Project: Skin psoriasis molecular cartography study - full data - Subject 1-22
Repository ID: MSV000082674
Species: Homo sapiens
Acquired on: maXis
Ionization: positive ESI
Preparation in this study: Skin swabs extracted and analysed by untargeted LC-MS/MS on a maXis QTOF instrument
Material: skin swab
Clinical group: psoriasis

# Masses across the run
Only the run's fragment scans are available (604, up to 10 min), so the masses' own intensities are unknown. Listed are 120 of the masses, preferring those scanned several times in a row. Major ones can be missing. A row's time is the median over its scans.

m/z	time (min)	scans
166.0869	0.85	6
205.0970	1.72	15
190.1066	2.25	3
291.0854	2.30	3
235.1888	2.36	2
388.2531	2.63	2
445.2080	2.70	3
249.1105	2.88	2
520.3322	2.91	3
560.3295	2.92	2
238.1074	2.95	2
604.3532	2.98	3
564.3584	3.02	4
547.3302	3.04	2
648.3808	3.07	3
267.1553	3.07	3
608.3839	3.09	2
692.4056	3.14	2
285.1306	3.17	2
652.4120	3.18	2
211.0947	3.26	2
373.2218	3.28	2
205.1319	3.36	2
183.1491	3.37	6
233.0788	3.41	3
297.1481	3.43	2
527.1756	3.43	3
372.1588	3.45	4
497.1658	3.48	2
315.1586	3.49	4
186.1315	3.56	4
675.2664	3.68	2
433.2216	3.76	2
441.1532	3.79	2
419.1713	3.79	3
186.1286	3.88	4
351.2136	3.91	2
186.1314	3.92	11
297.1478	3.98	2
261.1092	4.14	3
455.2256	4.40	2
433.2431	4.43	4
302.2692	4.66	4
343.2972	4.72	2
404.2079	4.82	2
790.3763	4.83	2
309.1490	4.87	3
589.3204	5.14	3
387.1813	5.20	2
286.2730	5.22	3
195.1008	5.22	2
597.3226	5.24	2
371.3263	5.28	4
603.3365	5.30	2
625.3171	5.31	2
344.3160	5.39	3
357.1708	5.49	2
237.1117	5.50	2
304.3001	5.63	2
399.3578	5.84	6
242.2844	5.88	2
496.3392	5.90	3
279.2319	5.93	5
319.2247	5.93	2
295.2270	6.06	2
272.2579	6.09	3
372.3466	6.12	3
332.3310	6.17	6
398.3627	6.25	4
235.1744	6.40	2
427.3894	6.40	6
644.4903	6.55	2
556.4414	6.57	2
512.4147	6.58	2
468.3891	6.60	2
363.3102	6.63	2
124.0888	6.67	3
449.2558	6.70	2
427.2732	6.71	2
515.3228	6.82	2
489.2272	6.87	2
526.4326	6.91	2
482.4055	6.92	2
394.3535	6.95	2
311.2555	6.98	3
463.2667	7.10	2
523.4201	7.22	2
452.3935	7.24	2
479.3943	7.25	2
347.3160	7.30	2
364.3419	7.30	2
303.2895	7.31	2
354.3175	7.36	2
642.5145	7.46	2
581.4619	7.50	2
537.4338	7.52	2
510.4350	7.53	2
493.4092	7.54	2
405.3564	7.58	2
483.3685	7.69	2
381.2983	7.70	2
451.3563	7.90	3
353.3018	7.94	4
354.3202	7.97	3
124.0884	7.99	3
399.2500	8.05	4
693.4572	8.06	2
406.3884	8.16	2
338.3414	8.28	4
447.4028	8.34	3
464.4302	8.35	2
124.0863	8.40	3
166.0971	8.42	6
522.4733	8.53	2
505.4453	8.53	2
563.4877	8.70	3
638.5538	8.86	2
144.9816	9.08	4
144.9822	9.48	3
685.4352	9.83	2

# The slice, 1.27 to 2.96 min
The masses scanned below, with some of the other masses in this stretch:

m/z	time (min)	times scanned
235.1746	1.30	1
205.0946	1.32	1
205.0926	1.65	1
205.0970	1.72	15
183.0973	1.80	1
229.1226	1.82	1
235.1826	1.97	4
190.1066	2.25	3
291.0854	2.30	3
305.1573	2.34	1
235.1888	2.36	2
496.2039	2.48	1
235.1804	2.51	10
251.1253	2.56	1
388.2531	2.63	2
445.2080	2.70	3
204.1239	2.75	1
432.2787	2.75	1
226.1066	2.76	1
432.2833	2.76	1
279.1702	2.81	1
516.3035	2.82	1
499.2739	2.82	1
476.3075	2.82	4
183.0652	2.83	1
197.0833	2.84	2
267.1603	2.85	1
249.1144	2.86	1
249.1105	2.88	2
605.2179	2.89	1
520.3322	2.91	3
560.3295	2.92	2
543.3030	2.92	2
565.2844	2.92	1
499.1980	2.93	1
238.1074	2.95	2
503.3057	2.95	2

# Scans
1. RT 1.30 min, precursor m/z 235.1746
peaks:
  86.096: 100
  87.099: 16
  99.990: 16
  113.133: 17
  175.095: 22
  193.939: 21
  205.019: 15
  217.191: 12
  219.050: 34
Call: By mass alone: 113.133 C8H17+, 86.096 C5H12N+.

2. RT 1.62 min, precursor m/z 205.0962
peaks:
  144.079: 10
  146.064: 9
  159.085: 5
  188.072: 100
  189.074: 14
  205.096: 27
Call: Best ion formula, uncertain: C11H13N2O2+. A better scan would help confirm this.

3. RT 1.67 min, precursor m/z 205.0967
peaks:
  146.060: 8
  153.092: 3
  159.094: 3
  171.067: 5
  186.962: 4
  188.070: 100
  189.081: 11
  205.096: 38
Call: Likely Tryptophan, NC(Cc1c[nH]c2ccccc12)C(=O)O (C11H12N2O2, [M+H]+). Confidence 0.80. Class: Indoles and derivatives.
Assigned peaks: 146.060 C9H8NO+ loss of C2H5NO; 188.070 C11H10NO2+ loss of NH3; 205.096 C11H13N2O2+ precursor
Ranked candidates for C11H12N2O2 [M+H]+: 80% Tryptophan, NC(Cc1c[nH]c2ccccc12)C(=O)O; 20% something else

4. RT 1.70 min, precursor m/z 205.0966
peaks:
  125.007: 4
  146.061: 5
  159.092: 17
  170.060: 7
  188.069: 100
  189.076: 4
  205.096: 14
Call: Likely Tryptophan, NC(Cc1c[nH]c2ccccc12)C(=O)O (C11H12N2O2, [M+H]+). Confidence 0.78. Class: Indoles and derivatives.
Assigned peaks: 146.061 C9H8NO+ loss of C2H5NO; 159.092 C10H11N2+ tryptophan immonium; 170.060 C11H8NO+ loss of H2O + NH3; 188.069 C11H10NO2+ loss of NH3; 205.096 C11H13N2O2+ precursor
Ranked candidates for C11H12N2O2 [M+H]+: 78% Tryptophan, NC(Cc1c[nH]c2ccccc12)C(=O)O; 22% something else

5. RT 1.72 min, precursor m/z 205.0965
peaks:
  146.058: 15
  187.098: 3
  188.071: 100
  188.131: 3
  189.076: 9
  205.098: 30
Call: Likely Tryptophan, NC(Cc1c[nH]c2ccccc12)C(=O)O (C11H12N2O2, [M+H]+). A better scan would help confirm this. Confidence 0.71.
Assigned peaks: 188.071 C11H10NO2+ loss of NH3; 205.098 C11H13N2O2+ precursor
Ranked candidates for C11H12N2O2 [M+H]+: 71% Tryptophan, NC(Cc1c[nH]c2ccccc12)C(=O)O; 29% something else

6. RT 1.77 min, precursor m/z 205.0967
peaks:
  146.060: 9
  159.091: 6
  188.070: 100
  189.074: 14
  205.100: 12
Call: Likely Tryptophan, NC(Cc1c[nH]c2ccccc12)C(=O)O (C11H12N2O2, [M+H]+). Confidence 0.82. Class: Indoles and derivatives.
Assigned peaks: 146.060 C9H8NO+ loss of C2H5NO; 159.091 C10H11N2+ tryptophan immonium; 188.070 C11H10NO2+ loss of NH3
Ranked candidates for C11H12N2O2 [M+H]+: 82% Tryptophan, NC(Cc1c[nH]c2ccccc12)C(=O)O; 18% something else

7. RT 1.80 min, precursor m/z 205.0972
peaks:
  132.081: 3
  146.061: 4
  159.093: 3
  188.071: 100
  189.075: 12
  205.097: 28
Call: Likely Tryptophan, NC(Cc1c[nH]c2ccccc12)C(=O)O (C11H12N2O2, [M+H]+). Confidence 0.78. Class: Indoles and derivatives.
Assigned peaks: 188.071 C11H10NO2+ loss of NH3; 205.097 C11H13N2O2+ precursor
Ranked candidates for C11H12N2O2 [M+H]+: 78% Tryptophan, NC(Cc1c[nH]c2ccccc12)C(=O)O; 22% something else

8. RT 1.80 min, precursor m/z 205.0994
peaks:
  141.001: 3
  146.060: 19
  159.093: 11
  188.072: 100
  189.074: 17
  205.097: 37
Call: Precursor loses NH3 to 188.072, CH2O2 to 159.093.

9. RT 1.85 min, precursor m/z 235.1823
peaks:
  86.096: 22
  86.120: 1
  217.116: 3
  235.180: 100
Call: Likely formula C14H22N2O ([M+H]+, ion C14H23N2O+). A better scan would help confirm this. Confidence 0.72.
Assigned peaks: 86.096 C5H12N+ loss of C9H11NO; 235.180 C14H23N2O+ precursor

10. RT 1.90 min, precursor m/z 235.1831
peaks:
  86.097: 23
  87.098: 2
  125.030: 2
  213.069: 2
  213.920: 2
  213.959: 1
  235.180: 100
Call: Likely formula C14H22N2O ([M+H]+, ion C14H23N2O+). Confidence 0.80.
Assigned peaks: 86.097 C5H12N+ loss of C9H11NO; 235.180 C14H23N2O+ precursor

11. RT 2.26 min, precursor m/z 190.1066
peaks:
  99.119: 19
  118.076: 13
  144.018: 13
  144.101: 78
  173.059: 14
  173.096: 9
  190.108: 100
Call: Best ion formula, uncertain: C8H16NO4+. Confidence 0.86.
Assigned peaks: 144.101 C7H14NO2+ loss of CH2O2; 190.108 C8H16NO4+ precursor

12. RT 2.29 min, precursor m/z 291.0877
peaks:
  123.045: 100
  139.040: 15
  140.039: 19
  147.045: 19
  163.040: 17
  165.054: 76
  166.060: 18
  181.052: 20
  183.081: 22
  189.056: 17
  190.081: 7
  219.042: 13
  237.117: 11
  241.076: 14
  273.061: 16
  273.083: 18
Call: By mass alone: 123.045 C7H7O2+. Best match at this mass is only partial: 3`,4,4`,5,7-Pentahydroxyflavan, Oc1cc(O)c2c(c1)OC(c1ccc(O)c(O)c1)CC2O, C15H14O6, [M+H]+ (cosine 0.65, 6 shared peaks).

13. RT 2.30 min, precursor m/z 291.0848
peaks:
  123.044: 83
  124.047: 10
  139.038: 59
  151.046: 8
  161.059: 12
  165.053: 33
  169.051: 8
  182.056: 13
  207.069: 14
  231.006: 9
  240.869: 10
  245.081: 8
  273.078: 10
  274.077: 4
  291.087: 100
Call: Likely epicatechin, Oc1cc(O)c2c(c1)OC(c1ccc(O)c(O)c1)C(O)C2 (C15H14O6, [M+H]+). Confidence 0.80. Class: Flavonoids.
Assigned peaks: 123.044 C7H7O2+ loss of C8H8O4; 139.038 C7H7O3+ loss of C8H8O3; 161.059 C10H9O2+ loss of C5H6O4; 169.051 C8H9O4+ loss of C7H6O2; 182.056 C9H10O4+•; 245.081 C14H13O4+ loss of CH2O2; 291.087 C15H15O6+ precursor
Ranked candidates for C15H14O6 [M+H]+: 80% epicatechin, Oc1cc(O)c2c(c1)OC(c1ccc(O)c(O)c1)C(O)C2; 20% something else

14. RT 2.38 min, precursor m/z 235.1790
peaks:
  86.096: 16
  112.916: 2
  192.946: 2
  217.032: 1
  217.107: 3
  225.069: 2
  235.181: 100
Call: Best ion formula, uncertain: C14H23N2O+. Confidence 0.69.
Assigned peaks: 86.096 C5H12N+ loss of C9H11NO; 235.181 C14H23N2O+ precursor

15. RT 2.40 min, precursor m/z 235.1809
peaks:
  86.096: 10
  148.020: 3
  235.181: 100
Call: Likely formula C14H22N2O ([M+H]+, ion C14H23N2O+). A better scan would help confirm this. Confidence 0.90.
Assigned peaks: 86.096 C5H12N+ loss of C9H11NO; 235.181 C14H23N2O+ precursor

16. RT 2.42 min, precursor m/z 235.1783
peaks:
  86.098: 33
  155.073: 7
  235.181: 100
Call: Best ion formula, uncertain: C14H23N2O+. A better scan would help confirm this.

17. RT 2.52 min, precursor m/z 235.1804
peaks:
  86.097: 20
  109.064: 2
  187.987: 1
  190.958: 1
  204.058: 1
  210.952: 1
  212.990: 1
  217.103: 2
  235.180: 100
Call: Likely formula C14H22N2O ([M+H]+, ion C14H23N2O+). A better scan would help confirm this. Confidence 0.92.
Assigned peaks: 86.097 C5H12N+ loss of C9H11NO; 109.064 C7H9O+ loss of C7H14N2; 235.180 C14H23N2O+ precursor

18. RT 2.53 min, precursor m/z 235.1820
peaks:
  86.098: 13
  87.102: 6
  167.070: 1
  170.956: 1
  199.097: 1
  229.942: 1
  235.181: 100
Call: Ion formula C14H23N2O+; adduct and structure open. A better scan would help confirm this.

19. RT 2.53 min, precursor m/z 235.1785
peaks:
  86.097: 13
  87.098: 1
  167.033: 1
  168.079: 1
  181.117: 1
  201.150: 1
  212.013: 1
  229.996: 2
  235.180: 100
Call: Likely formula C14H22N2O ([M+H]+, ion C14H23N2O+). A better scan would help confirm this. Confidence 0.79.
Assigned peaks: 86.097 C5H12N+ loss of C9H11NO; 235.180 C14H23N2O+ precursor

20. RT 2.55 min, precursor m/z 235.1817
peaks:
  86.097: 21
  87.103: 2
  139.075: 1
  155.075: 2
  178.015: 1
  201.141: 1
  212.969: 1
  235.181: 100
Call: Likely formula C14H22N2O ([M+H]+, ion C14H23N2O+). A better scan would help confirm this. Confidence 0.90.
Assigned peaks: 86.097 C5H12N+ loss of C9H11NO; 235.181 C14H23N2O+ precursor

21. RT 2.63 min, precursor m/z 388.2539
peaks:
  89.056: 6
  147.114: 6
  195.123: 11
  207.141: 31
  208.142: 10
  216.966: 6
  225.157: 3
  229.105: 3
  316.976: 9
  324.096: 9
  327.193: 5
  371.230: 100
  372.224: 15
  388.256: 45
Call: Likely Octaethylene glycol, OCCOCCOCCOCCOCCOCCOCCOCCO (C16H34O9, [M+NH4]+). A better scan would help confirm this. Confidence 0.85.
Assigned peaks: 195.123 C8H19O5+ loss of C8H19NO4; 371.230 C16H35O9+ loss of NH3; 372.224 C15H34NO9+ loss of CH4; 388.256 C16H38NO9+ precursor
Ranked candidates for C16H34O9 [M+NH4]+: 85% Octaethylene glycol, OCCOCCOCCOCCOCCOCCOCCOCCO; 15% something else

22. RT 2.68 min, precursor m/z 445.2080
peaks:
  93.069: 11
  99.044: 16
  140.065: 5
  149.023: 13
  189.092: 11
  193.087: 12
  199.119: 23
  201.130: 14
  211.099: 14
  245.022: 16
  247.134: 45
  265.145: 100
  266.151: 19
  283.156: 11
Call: Likely formula C21H32O10 ([M+H]+, ion C21H33O10+). Confidence 0.79.
Assigned peaks: 93.069 C7H9+; 99.044 C5H7O2+; 149.023 C8H5O3+; 193.087 C11H13O3+; 247.134 C15H19O3+ loss of C6H14O7; 265.145 C15H21O4+ loss of C6H12O6; 266.151 C15H22O4+•
Ranked candidates for C21H32O10 [M+H]+: 13% dihydrophaseic acid 4-O-glucoside, CC(C=CC1(O)C2(C)COC1(C)CC(OC1OC(CO)C(O)C(O)C1O)C2)=CC(=O)O; 4% CC1C(=O)CC23CC(=O)OC2(CC(O)C3C)C1(C)COC1OC(CO)C(O)C(O)C1O; 83% something else

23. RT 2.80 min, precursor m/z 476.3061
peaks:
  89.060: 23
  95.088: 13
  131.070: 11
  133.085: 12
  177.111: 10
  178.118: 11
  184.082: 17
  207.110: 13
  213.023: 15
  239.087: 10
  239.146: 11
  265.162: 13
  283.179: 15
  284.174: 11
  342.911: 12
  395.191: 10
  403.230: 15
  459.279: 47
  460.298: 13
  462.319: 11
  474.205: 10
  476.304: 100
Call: Best ion formula, uncertain: C20H46NO11+.

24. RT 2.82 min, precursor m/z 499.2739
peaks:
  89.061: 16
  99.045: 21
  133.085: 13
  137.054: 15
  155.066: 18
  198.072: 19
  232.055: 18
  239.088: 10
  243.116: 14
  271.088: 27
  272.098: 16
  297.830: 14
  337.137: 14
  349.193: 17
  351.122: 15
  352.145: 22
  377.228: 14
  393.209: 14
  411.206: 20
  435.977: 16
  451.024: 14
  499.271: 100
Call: By mass alone: 99.045 C5H7O2+, 89.061 C4H9O2+.

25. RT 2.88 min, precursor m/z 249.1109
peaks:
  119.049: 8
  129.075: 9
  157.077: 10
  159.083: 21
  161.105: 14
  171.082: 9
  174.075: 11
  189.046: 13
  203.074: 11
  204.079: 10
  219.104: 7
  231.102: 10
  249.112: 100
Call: Best ion formula, uncertain: C14H17O4+. A better scan would help confirm this.

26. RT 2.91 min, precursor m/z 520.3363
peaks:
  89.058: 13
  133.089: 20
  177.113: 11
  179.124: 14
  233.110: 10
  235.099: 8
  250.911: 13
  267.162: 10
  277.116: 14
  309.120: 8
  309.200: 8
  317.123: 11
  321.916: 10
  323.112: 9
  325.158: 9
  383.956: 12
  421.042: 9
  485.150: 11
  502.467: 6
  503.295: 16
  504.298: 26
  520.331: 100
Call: Best ion formula, uncertain: C22H50NO12+. A better scan would help confirm this.

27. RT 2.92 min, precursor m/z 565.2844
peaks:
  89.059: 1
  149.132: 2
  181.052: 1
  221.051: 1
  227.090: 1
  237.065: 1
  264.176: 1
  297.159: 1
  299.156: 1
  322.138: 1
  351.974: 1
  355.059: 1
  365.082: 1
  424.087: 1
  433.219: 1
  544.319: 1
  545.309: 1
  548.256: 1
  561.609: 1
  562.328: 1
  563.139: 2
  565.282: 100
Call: Precursor loses NH3 to 548.256. By mass alone: 149.132 C11H17+, 89.059 C4H9O2+.

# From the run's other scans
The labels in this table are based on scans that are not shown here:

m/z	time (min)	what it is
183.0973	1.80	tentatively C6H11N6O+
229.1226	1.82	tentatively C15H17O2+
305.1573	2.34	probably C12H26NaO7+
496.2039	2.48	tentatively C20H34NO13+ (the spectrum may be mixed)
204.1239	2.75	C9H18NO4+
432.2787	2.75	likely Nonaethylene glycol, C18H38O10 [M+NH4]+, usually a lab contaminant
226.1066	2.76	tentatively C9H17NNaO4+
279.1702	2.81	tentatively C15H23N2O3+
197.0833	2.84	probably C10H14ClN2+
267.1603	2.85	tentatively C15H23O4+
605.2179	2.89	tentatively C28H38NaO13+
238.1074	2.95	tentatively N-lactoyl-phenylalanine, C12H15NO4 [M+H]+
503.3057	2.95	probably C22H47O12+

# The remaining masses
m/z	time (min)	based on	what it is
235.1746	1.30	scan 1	unknown
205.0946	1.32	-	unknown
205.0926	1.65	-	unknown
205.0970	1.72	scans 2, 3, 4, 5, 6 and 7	likely Tryptophan, C11H12N2O2 [M+H]+
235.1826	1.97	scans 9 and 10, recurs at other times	probably C14H22N2O [M+H]+ (perhaps background, or a peak's tail)
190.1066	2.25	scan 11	tentatively C8H16NO4+
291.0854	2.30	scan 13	likely epicatechin, C15H14O6 [M+H]+
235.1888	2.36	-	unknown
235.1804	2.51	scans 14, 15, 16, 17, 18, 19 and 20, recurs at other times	probably C14H22N2O [M+H]+ (perhaps background, or a peak's tail)
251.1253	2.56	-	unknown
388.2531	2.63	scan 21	likely Octaethylene glycol, C16H34O9 [M+NH4]+, usually a lab contaminant
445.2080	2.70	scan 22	probably C21H32O10 [M+H]+
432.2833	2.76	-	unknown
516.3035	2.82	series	probably an ethoxylated polymer, in a series 44.026 Da apart in neutral mass
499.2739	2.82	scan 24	unknown
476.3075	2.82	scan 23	tentatively C20H46NO11+
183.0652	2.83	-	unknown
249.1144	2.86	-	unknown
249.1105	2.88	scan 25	tentatively C14H17O4+
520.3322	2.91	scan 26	tentatively C22H50NO12+
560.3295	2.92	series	probably an ethoxylated polymer, in a series 44.026 Da apart in neutral mass
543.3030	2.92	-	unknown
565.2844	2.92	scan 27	unknown
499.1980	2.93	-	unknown